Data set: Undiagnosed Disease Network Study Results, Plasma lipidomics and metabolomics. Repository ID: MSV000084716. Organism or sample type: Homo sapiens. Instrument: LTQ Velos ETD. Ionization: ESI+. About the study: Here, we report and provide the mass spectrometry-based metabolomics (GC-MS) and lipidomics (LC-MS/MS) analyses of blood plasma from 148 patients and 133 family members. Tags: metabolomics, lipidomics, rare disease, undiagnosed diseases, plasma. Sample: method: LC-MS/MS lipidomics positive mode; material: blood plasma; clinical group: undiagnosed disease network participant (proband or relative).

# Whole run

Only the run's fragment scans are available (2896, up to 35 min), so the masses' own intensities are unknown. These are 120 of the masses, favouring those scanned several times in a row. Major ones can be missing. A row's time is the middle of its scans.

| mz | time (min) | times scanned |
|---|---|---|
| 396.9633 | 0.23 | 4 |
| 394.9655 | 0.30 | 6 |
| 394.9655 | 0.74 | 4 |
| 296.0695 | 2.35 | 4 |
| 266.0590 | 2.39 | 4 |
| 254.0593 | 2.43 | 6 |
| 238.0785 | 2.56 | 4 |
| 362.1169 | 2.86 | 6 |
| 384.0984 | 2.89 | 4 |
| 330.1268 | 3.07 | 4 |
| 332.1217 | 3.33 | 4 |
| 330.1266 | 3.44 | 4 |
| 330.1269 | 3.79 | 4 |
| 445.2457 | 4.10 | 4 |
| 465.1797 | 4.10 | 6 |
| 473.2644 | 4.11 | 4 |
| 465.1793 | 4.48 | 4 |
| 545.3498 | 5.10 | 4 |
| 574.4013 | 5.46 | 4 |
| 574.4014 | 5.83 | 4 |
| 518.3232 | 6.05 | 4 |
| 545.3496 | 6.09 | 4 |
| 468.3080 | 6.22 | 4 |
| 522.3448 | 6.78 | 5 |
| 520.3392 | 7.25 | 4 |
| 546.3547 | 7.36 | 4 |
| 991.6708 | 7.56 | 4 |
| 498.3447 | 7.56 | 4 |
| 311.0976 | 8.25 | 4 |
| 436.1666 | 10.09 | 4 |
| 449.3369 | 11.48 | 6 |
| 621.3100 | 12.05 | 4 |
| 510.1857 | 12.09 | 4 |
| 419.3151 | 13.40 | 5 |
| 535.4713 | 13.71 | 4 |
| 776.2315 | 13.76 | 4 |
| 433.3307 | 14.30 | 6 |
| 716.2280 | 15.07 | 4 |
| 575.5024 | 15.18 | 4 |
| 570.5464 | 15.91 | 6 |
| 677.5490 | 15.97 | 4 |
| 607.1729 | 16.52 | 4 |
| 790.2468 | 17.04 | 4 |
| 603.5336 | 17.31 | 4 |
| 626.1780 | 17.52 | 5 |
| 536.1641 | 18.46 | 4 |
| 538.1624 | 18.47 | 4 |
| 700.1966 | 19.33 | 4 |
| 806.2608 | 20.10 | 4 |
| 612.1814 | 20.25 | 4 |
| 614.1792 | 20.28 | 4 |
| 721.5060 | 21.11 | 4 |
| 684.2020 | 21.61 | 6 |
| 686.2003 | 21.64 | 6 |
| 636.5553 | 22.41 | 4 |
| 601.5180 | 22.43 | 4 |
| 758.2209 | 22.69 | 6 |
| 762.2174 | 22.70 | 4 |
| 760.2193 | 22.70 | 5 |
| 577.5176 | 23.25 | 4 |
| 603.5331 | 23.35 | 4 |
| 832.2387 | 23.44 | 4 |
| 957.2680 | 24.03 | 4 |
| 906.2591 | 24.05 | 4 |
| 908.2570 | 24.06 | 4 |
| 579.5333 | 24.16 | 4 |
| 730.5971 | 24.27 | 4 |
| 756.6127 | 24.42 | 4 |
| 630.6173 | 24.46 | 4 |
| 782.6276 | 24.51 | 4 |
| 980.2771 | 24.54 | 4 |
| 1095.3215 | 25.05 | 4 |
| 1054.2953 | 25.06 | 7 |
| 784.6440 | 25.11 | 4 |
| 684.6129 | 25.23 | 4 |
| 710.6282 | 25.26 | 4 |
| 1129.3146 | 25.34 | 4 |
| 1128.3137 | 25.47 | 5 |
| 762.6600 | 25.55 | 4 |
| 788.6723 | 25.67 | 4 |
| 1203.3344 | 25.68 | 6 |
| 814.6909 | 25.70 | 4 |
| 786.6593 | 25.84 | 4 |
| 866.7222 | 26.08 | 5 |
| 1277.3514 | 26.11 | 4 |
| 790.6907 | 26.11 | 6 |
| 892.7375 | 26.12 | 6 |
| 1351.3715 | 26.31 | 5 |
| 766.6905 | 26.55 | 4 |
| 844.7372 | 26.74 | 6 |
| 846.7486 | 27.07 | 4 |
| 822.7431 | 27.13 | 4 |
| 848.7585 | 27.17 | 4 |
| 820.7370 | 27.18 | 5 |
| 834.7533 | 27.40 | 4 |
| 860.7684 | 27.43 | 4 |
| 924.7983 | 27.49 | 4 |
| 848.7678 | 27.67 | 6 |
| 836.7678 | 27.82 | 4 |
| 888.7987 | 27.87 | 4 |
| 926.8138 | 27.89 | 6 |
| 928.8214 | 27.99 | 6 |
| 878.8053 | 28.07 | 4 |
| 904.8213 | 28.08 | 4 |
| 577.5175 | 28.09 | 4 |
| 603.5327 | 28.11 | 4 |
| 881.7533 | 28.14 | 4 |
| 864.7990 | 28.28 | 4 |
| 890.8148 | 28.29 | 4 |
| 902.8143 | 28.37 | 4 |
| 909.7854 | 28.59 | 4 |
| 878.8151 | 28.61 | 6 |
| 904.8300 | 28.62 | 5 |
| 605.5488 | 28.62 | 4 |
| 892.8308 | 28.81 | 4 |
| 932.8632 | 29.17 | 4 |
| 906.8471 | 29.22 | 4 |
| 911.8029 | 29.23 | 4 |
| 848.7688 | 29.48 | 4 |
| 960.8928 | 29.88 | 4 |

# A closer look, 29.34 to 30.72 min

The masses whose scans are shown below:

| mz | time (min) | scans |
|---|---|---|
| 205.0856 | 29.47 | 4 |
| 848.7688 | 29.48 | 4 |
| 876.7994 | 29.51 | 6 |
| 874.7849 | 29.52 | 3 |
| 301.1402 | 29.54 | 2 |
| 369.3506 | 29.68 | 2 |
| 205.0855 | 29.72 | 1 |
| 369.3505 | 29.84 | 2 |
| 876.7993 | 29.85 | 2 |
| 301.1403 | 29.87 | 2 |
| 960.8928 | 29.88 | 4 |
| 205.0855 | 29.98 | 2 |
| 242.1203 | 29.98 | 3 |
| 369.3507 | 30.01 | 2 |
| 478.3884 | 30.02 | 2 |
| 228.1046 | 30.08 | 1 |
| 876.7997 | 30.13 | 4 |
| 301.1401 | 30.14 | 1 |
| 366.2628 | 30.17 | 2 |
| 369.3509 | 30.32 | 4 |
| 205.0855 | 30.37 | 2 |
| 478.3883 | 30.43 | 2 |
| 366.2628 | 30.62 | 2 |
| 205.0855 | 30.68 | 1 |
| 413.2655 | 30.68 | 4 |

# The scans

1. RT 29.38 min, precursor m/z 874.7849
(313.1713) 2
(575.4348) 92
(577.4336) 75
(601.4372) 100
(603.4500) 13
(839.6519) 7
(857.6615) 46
The ion is C55H104NO6+. This scan alone may not settle the call. Some main peaks are unassigned, so the spectrum may be mixed.

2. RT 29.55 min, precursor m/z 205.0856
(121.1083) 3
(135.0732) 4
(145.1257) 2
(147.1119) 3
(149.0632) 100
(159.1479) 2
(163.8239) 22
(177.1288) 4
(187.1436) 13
Tentative composition C12H13O3+. This scan alone may not settle the call. Some main peaks are unassigned, so the spectrum may be mixed.

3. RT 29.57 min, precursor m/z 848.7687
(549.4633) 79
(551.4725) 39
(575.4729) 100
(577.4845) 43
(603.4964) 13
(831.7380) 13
The ion is C53H102NO6+. This scan alone may not settle the call. Some main peaks are unassigned, so the spectrum may be mixed.

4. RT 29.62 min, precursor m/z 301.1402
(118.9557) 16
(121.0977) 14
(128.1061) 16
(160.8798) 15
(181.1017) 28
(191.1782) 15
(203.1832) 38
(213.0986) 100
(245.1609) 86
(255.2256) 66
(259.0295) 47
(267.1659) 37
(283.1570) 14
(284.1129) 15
Tentative composition C16H22NaO4+. This scan alone may not settle the call.

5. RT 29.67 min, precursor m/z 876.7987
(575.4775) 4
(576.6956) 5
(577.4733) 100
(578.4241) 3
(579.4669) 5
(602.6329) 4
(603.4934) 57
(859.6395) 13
Tentative composition C55H106NO6+. This scan alone may not settle the call.

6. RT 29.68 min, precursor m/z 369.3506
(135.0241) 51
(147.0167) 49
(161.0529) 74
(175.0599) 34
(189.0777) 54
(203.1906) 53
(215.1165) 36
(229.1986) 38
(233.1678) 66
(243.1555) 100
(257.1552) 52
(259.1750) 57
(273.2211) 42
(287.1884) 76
The ion is C27H45+. This scan alone may not settle the call. Some main peaks are unassigned, so the spectrum may be mixed.

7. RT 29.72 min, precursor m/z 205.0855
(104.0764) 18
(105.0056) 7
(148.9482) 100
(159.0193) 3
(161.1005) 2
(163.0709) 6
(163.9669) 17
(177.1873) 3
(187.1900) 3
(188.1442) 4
Tentative composition C12H13O3+. This scan alone may not settle the call. Some main peaks are unassigned, so the spectrum may be mixed.

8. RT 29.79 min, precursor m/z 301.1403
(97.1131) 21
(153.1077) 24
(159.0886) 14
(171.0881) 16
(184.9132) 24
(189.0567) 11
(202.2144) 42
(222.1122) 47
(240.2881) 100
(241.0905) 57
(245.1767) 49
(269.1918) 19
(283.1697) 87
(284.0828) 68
Tentative composition C16H22NaO4+. This scan alone may not settle the call. Some main peaks are unassigned, so the spectrum may be mixed.

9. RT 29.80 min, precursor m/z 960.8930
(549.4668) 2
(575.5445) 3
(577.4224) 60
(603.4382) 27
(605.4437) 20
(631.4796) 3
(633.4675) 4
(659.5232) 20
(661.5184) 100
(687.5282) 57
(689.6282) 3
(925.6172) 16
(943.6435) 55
Tentative composition C61H118NO6+. Some main peaks are unassigned, so the spectrum may be mixed.

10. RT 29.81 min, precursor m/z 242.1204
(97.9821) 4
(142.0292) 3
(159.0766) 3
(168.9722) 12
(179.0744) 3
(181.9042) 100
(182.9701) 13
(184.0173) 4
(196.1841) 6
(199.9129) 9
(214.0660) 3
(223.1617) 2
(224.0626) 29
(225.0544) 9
Tentative composition C12H20NO2S+. This scan alone may not settle the call. Some main peaks are unassigned, so the spectrum may be mixed.

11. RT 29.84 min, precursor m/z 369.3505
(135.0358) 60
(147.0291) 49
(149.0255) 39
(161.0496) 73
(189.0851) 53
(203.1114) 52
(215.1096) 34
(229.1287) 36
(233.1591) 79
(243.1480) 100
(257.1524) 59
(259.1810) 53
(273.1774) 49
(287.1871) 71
The ion is C27H45+. This scan alone may not settle the call. Some main peaks are unassigned, so the spectrum may be mixed.

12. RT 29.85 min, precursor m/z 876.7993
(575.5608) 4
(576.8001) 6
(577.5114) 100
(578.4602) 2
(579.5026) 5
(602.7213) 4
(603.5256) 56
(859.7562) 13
The ion is C55H106NO6+.

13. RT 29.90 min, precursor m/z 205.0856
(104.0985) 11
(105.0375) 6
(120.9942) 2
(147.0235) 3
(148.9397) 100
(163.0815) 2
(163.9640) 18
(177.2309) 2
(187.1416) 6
The ion is C12H13O3+. This scan alone may not settle the call. Some main peaks are unassigned, so the spectrum may be mixed.

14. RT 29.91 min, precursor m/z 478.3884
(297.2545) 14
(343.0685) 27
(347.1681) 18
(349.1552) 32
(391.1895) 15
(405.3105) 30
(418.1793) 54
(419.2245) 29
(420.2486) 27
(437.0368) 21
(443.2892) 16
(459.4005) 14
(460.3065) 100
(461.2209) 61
Tentative composition C29H52NO4+. This scan alone may not settle the call. Some main peaks are unassigned, so the spectrum may be mixed.

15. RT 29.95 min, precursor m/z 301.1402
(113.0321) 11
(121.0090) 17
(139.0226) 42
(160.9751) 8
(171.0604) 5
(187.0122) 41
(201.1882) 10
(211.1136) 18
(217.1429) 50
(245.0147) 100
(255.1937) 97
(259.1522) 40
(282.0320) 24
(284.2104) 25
Tentative composition C16H22NaO4+. This scan alone may not settle the call. Some main peaks are unassigned, so the spectrum may be mixed.

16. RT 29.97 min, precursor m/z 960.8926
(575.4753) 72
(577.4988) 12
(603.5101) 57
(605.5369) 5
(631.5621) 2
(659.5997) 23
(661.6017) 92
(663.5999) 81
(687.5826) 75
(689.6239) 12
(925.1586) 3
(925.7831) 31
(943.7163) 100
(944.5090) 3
The ion is C61H118NO6+. Some main peaks are unassigned, so the spectrum may be mixed.

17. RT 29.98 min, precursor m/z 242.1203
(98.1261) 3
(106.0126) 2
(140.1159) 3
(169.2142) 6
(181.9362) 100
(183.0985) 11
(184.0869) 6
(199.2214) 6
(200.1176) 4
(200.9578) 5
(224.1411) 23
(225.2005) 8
Tentative composition C12H20NO2S+. This scan alone may not settle the call. Some main peaks are unassigned, so the spectrum may be mixed.

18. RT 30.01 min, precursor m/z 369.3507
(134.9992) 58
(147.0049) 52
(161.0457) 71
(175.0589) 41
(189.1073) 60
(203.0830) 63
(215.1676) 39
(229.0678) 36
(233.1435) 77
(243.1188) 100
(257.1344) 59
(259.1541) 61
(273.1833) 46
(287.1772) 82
The ion is C27H45+. This scan alone may not settle the call. Some main peaks are unassigned, so the spectrum may be mixed.

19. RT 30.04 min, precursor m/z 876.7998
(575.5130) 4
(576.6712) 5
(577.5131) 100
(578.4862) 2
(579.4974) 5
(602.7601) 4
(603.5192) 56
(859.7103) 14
The ion is C55H106NO6+. Some main peaks are unassigned, so the spectrum may be mixed.

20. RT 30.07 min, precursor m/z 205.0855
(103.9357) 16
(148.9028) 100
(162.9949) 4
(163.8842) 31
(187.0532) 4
Tentative composition C12H13O3+. This scan alone may not settle the call. Some main peaks are unassigned, so the spectrum may be mixed.

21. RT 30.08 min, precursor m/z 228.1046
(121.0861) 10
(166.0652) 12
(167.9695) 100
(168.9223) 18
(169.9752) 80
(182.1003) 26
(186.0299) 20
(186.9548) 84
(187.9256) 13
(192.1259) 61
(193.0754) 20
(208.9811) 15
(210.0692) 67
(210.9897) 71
Precursor loses CH2O2 to 182.1003. Formula: undetermined. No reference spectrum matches.

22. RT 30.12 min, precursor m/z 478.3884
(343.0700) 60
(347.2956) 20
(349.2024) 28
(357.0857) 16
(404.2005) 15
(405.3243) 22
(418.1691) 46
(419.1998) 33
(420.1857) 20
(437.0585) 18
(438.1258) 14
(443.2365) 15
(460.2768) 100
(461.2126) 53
Tentative composition C29H52NO4+. Some main peaks are unassigned, so the spectrum may be mixed.

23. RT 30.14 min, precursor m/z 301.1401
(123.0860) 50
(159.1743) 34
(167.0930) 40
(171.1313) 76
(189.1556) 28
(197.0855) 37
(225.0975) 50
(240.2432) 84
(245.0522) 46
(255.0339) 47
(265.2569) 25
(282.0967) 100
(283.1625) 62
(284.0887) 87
Tentative composition C16H22NaO4+. This scan alone may not settle the call. Some main peaks are unassigned, so the spectrum may be mixed.

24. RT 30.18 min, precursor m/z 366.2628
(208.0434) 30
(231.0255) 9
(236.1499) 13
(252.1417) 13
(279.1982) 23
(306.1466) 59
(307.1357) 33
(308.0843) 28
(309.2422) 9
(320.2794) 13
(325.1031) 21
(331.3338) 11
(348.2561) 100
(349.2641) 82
Tentative composition C21H36NO4+. Some main peaks are unassigned, so the spectrum may be mixed.

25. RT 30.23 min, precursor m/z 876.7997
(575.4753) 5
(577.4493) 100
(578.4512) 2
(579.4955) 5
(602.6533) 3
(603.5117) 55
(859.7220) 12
The ion is C55H106NO6+. This scan alone may not settle the call. Some main peaks are unassigned, so the spectrum may be mixed.

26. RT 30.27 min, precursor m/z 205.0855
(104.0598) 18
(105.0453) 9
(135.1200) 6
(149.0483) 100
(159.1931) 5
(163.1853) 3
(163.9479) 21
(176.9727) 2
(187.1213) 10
Likely siloxane background ion. This scan alone may not settle the call.

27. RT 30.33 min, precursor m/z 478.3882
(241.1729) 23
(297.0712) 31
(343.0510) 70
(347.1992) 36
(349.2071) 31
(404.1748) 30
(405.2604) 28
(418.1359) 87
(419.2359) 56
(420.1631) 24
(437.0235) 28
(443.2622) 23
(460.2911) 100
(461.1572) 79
Tentative composition C29H52NO4+. Some main peaks are unassigned, so the spectrum may be mixed.

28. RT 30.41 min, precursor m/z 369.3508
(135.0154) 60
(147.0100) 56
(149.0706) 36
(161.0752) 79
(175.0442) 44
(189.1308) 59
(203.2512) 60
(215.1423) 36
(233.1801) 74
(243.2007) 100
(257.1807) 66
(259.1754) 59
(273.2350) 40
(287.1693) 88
The ion is C27H45+. This scan alone may not settle the call. Some main peaks are unassigned, so the spectrum may be mixed.

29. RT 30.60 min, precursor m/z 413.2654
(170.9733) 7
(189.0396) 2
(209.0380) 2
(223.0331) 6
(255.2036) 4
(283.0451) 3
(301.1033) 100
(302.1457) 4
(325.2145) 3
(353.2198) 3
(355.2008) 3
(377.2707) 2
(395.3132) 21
The ion is C24H38NaO4+. This ion alone may not settle the call. Some main peaks are unassigned, so the spectrum may be mixed.

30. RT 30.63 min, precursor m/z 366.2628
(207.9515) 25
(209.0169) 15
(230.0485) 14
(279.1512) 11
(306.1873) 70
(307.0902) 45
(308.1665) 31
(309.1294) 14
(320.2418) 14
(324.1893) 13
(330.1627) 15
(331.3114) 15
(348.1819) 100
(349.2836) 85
Tentative composition C21H36NO4+. This scan alone may not settle the call. Some main peaks are unassigned, so the spectrum may be mixed.

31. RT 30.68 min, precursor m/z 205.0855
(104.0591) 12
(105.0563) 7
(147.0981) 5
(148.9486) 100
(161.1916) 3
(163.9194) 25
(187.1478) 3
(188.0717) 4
Tentative composition C12H13O3+. This scan alone may not settle the call. Some main peaks are unassigned, so the spectrum may be mixed.

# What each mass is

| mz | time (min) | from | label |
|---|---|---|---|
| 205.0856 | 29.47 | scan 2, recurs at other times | tentatively C12H13O3+ (the spectrum may be mixed) (perhaps background, or a peak's tail) |
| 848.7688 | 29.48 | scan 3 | probably C53H102NO6+ (the spectrum may be mixed) |
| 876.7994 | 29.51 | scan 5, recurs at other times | tentatively C55H106NO6+ (perhaps background, or a peak's tail) |
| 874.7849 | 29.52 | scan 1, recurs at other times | probably C55H104NO6+ (the spectrum may be mixed) (perhaps background, or a peak's tail) |
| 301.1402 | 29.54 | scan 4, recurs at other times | tentatively C16H22NaO4+ (perhaps background, or a peak's tail) |
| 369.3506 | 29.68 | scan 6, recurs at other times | probably C27H45+ (the spectrum may be mixed) (perhaps background, or a peak's tail) |
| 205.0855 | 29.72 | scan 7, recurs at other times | tentatively C12H13O3+ (the spectrum may be mixed) (perhaps background, or a peak's tail) |
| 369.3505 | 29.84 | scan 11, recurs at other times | probably C27H45+ (the spectrum may be mixed) (perhaps background, or a peak's tail) |
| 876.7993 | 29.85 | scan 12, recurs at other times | probably C55H106NO6+ (perhaps background, or a peak's tail) |
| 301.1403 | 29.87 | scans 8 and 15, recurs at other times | tentatively C16H22NaO4+ (the spectrum may be mixed) (perhaps background, or a peak's tail) |
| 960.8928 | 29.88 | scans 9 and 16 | tentatively C61H118NO6+ (the spectrum may be mixed) |
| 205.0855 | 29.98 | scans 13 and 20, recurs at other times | probably C12H13O3+ (the spectrum may be mixed) (perhaps background, or a peak's tail) |
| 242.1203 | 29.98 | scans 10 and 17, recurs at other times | tentatively C12H20NO2S+ (the spectrum may be mixed) (perhaps background, or a peak's tail) |
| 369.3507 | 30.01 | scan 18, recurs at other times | probably C27H45+ (the spectrum may be mixed) (perhaps background, or a peak's tail) |
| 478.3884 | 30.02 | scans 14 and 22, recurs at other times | tentatively C29H52NO4+ (the spectrum may be mixed) (perhaps background, or a peak's tail) |
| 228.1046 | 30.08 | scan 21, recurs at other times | not assigned (perhaps background, or a peak's tail) |
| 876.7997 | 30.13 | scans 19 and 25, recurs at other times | probably C55H106NO6+ (the spectrum may be mixed) (perhaps background, or a peak's tail) |
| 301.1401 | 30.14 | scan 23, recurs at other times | tentatively C16H22NaO4+ (the spectrum may be mixed) (perhaps background, or a peak's tail) |
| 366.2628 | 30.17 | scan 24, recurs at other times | tentatively C21H36NO4+ (the spectrum may be mixed) (perhaps background, or a peak's tail) |
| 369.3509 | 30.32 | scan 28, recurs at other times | probably C27H45+ (the spectrum may be mixed) (perhaps background, or a peak's tail) |
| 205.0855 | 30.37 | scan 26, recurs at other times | probably a siloxane background ion (perhaps background, or a peak's tail) |
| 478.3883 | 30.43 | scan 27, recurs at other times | tentatively C29H52NO4+ (the spectrum may be mixed) (perhaps background, or a peak's tail) |
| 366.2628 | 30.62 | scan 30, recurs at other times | tentatively C21H36NO4+ (the spectrum may be mixed) (perhaps background, or a peak's tail) |
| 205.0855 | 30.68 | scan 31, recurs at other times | tentatively C12H13O3+ (the spectrum may be mixed) (perhaps background, or a peak's tail) |
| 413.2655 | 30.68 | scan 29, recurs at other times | probably C24H38NaO4+ (the spectrum may be mixed) (perhaps background, or a peak's tail) |